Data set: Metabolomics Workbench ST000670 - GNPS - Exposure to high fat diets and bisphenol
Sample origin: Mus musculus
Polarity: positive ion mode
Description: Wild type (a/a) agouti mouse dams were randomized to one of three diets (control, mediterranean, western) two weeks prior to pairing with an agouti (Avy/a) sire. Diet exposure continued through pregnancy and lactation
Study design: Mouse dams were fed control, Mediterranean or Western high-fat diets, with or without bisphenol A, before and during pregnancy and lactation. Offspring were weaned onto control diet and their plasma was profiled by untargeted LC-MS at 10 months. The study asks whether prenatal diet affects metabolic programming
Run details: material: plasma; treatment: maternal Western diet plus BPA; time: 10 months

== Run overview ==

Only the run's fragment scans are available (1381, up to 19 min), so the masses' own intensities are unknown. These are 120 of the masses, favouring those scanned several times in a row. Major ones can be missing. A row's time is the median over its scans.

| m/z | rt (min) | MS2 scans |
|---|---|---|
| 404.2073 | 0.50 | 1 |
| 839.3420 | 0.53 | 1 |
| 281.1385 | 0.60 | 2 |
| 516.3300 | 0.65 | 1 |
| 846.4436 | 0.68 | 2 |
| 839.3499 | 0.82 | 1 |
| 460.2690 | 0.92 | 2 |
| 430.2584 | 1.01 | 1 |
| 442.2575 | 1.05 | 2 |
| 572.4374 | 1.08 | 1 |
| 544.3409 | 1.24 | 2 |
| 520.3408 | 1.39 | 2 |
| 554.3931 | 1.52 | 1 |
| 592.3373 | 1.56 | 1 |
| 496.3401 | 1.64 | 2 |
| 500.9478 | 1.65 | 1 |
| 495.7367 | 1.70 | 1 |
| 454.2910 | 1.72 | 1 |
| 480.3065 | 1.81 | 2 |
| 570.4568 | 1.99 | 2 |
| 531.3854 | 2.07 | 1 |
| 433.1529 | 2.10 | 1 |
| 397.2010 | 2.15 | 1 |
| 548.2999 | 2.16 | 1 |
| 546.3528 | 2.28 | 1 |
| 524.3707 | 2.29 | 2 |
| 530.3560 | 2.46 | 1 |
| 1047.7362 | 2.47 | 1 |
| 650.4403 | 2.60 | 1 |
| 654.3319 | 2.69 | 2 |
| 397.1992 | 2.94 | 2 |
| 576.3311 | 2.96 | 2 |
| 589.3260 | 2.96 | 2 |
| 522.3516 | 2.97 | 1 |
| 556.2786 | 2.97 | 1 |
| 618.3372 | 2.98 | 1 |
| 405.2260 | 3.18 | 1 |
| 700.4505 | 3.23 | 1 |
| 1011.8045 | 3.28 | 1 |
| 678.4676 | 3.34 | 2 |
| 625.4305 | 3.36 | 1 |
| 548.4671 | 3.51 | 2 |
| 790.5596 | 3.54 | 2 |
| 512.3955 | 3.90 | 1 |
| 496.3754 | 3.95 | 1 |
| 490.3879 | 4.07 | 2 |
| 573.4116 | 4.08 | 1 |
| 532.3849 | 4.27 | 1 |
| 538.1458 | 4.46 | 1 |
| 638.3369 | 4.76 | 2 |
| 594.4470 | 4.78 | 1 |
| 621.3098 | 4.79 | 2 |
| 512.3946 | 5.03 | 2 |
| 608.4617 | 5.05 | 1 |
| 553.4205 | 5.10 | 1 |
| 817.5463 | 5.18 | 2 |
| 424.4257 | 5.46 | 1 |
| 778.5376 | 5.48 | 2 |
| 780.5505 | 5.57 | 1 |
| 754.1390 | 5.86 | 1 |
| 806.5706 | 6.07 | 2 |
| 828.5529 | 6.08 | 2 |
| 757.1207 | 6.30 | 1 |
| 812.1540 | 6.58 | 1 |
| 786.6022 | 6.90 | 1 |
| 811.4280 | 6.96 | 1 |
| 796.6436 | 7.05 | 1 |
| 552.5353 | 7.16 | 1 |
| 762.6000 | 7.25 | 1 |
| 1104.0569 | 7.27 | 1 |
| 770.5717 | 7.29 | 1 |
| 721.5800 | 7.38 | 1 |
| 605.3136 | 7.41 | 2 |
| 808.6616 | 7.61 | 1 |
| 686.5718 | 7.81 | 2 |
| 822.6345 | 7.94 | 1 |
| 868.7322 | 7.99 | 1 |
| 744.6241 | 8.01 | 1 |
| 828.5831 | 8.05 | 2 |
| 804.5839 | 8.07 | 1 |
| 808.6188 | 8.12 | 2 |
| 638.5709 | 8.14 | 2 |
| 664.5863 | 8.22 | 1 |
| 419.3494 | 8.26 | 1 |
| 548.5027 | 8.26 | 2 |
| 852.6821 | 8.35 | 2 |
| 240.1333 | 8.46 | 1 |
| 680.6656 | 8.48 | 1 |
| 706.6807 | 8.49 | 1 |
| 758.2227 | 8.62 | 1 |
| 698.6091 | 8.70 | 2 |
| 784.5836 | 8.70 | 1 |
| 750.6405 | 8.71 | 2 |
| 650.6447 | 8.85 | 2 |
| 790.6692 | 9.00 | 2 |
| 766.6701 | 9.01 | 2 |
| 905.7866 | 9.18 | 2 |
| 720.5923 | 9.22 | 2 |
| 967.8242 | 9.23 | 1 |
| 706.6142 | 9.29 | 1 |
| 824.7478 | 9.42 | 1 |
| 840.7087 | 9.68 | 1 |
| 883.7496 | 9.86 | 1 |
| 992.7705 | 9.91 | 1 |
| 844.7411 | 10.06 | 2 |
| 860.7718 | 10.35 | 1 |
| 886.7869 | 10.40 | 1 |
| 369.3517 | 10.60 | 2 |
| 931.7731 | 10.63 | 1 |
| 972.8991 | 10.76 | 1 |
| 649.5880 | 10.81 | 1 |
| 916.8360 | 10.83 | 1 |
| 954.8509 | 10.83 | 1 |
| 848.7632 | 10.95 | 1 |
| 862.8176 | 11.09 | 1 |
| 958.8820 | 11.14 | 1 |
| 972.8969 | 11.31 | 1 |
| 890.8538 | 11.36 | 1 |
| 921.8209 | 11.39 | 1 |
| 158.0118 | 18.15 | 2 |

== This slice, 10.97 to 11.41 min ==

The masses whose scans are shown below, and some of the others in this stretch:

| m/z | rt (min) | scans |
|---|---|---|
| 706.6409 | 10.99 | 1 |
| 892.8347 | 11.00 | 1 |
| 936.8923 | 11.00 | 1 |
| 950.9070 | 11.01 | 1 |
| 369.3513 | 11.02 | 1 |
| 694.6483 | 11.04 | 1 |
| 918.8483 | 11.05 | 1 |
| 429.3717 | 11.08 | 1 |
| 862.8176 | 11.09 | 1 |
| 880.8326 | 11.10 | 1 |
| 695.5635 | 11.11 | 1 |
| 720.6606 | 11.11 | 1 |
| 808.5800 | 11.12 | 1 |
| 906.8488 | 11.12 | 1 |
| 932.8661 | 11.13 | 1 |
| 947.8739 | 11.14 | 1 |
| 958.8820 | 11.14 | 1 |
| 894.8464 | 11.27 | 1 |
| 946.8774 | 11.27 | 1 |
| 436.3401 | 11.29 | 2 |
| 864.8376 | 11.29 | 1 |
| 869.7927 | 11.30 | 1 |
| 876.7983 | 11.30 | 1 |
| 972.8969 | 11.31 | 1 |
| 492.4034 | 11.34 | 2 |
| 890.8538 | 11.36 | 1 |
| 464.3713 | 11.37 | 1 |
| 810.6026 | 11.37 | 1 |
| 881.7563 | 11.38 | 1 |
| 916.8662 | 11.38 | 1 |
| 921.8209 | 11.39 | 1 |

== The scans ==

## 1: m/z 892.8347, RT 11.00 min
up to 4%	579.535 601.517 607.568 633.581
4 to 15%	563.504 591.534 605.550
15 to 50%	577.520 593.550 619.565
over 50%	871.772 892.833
triacylglycerol; TG 53:1; C56H106O6; [M+NH4]+. Only the total of carbons and double bonds is known.
Assigned peaks:
- 892.833: C56H110NO6+ (precursor)
- 619.565: C40H75O4+
- 605.550: C39H73O4+
- 593.550: C38H73O4+
- 591.534: C38H71O4+
- 577.520: C37H69O4+
- 563.504: C36H67O4+

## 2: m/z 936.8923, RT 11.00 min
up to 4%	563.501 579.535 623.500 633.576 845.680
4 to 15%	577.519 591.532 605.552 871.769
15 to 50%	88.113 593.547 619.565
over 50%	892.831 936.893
Composition C59H118NO6+; not identified further. Class: Glycerolipids.
Assigned peaks:
- 936.893: C59H118NO6+ (precursor)
- 892.831: C56H110NO6+ loss of C3H8
- 593.547: C38H73O4+

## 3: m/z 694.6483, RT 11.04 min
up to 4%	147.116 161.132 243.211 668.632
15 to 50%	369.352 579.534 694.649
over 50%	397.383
Composition C47H84NO2+; not identified further.
Assigned peaks:
- 694.649: C47H84NO2+ (precursor)
- 397.383: C29H49+
- 369.352: C27H45+

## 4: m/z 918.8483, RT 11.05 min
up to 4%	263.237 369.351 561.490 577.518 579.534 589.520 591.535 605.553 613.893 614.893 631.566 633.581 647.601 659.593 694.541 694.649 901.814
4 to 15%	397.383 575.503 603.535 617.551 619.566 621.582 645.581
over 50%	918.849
Level 3: TG 55:2 | C58H108O6 | [M+NH4]+. Only the total of carbons and double bonds is known.
Assigned peaks:
- 918.849: C58H112NO6+ (precursor)
- 659.593: C43H79O4+
- 647.601: C42H79O4+
- 645.581: C42H77O4+
- 633.581: C41H77O4+
- 631.566: C41H75O4+
- 621.582: C40H77O4+
- 619.566: C40H75O4+
- 617.551: C40H73O4+
- 605.553: C39H73O4+
- 603.535: C39H71O4+
- 591.535: C38H71O4+
- 589.520: C38H69O4+
- 579.534: C37H71O4+
- 577.518: C37H69O4+
- 575.503: C37H67O4+
- 561.490: C36H65O4+
- 397.383: C29H49+
- 369.351: C27H45+

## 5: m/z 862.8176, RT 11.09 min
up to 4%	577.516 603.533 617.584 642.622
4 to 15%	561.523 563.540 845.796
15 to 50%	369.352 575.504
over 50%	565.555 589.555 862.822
Tentative composition C55H108NO5+.
Assigned peaks:
- 862.822: C55H108NO5+ (precursor)
- 845.796: C55H105O5+ loss of NH3
- 589.555: C39H73O3+
- 565.555: C37H73O3+
- 563.540: C37H71O3+
- 561.523: C37H69O3+
- 369.352: C27H45+

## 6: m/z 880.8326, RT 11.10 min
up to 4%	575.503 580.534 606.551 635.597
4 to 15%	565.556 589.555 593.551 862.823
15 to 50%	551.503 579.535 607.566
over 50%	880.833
Level 3: TG 52:0 | C55H106O6 | [M+NH4]+.
Assigned peaks:
- 880.833: C55H110NO6+ (precursor)
- 862.823: C55H108NO5+ loss of H2O
- 607.566: C39H75O4+
- 593.551: C38H73O4+
- 579.535: C37H71O4+
- 565.556: C37H73O3+
- 551.503: C35H67O4+

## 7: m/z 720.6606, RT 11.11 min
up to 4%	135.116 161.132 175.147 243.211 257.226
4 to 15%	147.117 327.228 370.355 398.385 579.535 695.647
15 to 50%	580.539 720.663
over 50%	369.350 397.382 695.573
Tentative composition C49H86NO2+. A better scan would help confirm this.
Assigned peaks:
- 720.663: C49H86NO2+ (precursor)
- 397.382: C29H49+
- 369.350: C27H45+
- 147.117: C11H15+

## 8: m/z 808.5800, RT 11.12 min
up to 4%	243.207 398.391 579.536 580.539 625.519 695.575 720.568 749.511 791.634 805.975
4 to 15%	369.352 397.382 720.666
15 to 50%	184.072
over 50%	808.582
Tentative composition C44H84NNaO8P+. A better scan would help confirm this.
Assigned peaks:
- 808.582: C44H84NNaO8P+ (precursor)
- 749.511: C41H75NaO8P+ loss of C3H9N
- 580.539: C38H71NNaO+

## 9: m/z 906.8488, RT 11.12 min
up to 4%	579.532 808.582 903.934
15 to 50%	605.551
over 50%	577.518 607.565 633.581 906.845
[M+NH4]+ of TG 54:1, C57H108O6 (rule-based lipid annotation).
Assigned peaks:
- 906.845: C57H112NO6+ (precursor)
- 633.581: C41H77O4+
- 607.565: C39H75O4+
- 605.551: C39H73O4+
- 577.518: C37H69O4+

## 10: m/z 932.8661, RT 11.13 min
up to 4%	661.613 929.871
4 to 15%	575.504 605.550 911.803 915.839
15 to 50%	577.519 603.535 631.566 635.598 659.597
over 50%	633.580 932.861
triacylglycerol; TG 56:2; C59H110O6; [M+NH4]+.
Assigned peaks:
- 932.861: C59H114NO6+ (precursor)
- 915.839: C59H111O6+ loss of NH3
- 659.597: C43H79O4+
- 635.598: C41H79O4+
- 633.580: C41H77O4+
- 631.566: C41H75O4+
- 605.550: C39H73O4+
- 603.535: C39H71O4+
- 577.519: C37H69O4+
- 575.504: C37H67O4+

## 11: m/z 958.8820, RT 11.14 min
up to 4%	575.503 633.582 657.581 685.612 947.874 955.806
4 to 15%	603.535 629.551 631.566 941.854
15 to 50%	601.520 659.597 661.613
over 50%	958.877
Lipid: TG 58:3 (C61H112O6, [M+NH4]+).
Assigned peaks:
- 958.877: C61H116NO6+ (precursor)
- 941.854: C61H113O6+ loss of NH3
- 685.612: C45H81O4+
- 661.613: C43H81O4+
- 659.597: C43H79O4+
- 657.581: C43H77O4+
- 633.582: C41H77O4+
- 631.566: C41H75O4+
- 629.551: C41H73O4+
- 603.535: C39H71O4+
- 601.520: C39H69O4+
- 575.503: C37H67O4+

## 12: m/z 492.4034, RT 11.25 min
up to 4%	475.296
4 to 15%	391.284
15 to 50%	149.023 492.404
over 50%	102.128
Tentative composition C30H54NO4+. A better scan would help confirm this.
Assigned peaks:
- 492.404: C30H54NO4+ (precursor)
- 391.284: C24H39O4+
- 149.023: C8H5O3+

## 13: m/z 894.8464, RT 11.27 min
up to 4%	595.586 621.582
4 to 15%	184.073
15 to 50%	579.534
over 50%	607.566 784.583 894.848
triacylglycerol; TG 53:0; C56H108O6; [M+NH4]+.
Assigned peaks:
- 894.848: C56H112NO6+ (precursor)
- 621.582: C40H77O4+
- 607.566: C39H75O4+
- 579.534: C37H71O4+

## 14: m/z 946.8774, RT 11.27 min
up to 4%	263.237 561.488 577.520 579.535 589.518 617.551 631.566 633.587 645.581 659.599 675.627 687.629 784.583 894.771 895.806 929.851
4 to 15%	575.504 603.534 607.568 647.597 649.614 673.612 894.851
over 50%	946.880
Composition C60H116NO6+; not identified further. Class: Glycerolipids.
Assigned peaks:
- 946.880: C60H116NO6+ (precursor)
- 929.851: C60H113O6+ loss of NH3
- 894.851: C56H112NO6+ loss of C4H4
- 687.629: C45H83O4+
- 675.627: C44H83O4+
- 673.612: C44H81O4+
- 659.599: C43H79O4+
- 649.614: C42H81O4+
- 647.597: C42H79O4+
- 645.581: C42H77O4+
- 633.587: C41H77O4+
- 631.566: C41H75O4+
- 617.551: C40H73O4+
- 607.568: C39H75O4+
- 603.534: C39H71O4+
- 589.518: C38H69O4+
- 579.535: C37H71O4+
- 577.520: C37H69O4+
- 575.504: C37H67O4+
- 561.488: C36H65O4+

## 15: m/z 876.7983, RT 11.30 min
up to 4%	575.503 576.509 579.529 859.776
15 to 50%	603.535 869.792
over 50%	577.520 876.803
Level 3: TG 52:2 | C55H102O6 | [M+NH4]+.
Assigned peaks:
- 876.803: C55H106NO6+ (precursor)
- 603.535: C39H71O4+
- 577.520: C37H69O4+

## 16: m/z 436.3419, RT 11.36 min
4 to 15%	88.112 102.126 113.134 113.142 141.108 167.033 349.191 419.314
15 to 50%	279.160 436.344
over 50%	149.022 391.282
Tentative composition C26H46NO4+. A better scan would help confirm this.
Assigned peaks:
- 436.344: C26H46NO4+ (precursor)
- 419.314: C26H43O4+ loss of NH3
- 391.282: C24H39O4+ loss of C2H7N
- 279.160: C16H23O4+
- 167.033: C8H7O4+

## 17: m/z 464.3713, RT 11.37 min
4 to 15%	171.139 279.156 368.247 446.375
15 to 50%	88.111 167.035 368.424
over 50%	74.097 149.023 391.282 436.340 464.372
Mass differences fit C2H4 to 436.340. Small ions: 171.139 C10H19O2+, 74.097 C4H12N+. Candidate ion formulas, none certain: C28H50NO4+ 0.42. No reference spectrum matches.

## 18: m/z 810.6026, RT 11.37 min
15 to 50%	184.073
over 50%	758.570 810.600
Fragments are those of a phosphatidylcholine. Mass fits PC 38:4, C46H84NO8P, as [M+H]+.
Assigned peaks:
- 810.600: C46H85NO8P+ (precursor)
- 758.570: C42H81NO8P+ loss of C4H4
- 184.073: C5H15NO4P+

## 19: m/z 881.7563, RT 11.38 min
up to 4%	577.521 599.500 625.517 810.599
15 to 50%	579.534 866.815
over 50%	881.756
Elutes with scan 15, and together they fit one molecule, C55H102O6, as [M+NH4]+ there and [M+Na]+ here. So this ion is probably C55H102NaO6+.

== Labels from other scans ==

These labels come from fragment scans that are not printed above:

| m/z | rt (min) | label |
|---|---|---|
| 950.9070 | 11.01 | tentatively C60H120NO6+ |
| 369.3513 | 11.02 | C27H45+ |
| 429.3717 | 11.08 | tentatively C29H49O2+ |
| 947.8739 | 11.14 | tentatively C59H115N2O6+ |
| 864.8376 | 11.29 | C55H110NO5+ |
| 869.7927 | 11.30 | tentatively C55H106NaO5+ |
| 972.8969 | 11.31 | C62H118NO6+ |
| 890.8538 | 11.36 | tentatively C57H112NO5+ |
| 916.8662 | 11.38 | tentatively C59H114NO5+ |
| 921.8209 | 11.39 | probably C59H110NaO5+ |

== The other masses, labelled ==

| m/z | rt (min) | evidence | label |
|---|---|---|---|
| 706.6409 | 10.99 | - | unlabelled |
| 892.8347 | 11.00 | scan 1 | TG 53:1, C56H106O6 [M+NH4]+ |
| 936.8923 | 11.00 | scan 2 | C59H118NO6+ |
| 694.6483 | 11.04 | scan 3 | C47H84NO2+ |
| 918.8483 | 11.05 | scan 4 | TG 55:2, C58H108O6 [M+NH4]+ |
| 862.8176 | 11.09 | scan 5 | tentatively C55H108NO5+ |
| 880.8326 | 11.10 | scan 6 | TG 52:0, C55H106O6 [M+NH4]+ |
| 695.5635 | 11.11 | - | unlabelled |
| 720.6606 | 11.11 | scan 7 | tentatively C49H86NO2+ |
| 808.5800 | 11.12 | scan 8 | tentatively C44H84NNaO8P+ |
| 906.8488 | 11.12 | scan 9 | TG 54:1, C57H108O6 [M+NH4]+ |
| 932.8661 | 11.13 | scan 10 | TG 56:2, C59H110O6 [M+NH4]+ |
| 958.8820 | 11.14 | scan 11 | TG 58:3, C61H112O6 [M+NH4]+ |
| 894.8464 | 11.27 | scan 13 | TG 53:0, C56H108O6 [M+NH4]+ |
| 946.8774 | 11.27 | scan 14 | C60H116NO6+ |
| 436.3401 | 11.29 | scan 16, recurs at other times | tentatively C26H46NO4+ (perhaps background, or a peak's tail) |
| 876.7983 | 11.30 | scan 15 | TG 52:2, C55H102O6 [M+NH4]+ |
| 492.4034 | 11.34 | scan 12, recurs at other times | tentatively C30H54NO4+ (perhaps background, or a peak's tail) |
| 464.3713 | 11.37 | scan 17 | unlabelled |
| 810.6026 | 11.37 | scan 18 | PC 38:4, C46H84NO8P [M+H]+ |
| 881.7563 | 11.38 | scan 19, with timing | probably [M+Na]+ of the molecule that gives 876.7983 (TG 52:2) |

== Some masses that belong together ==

- At 11.30 min, 2 masses probably come from one molecule, TG 52:2 (C55H102O6): 876.7983 [M+NH4]+ and 881.7563 [M+Na]+.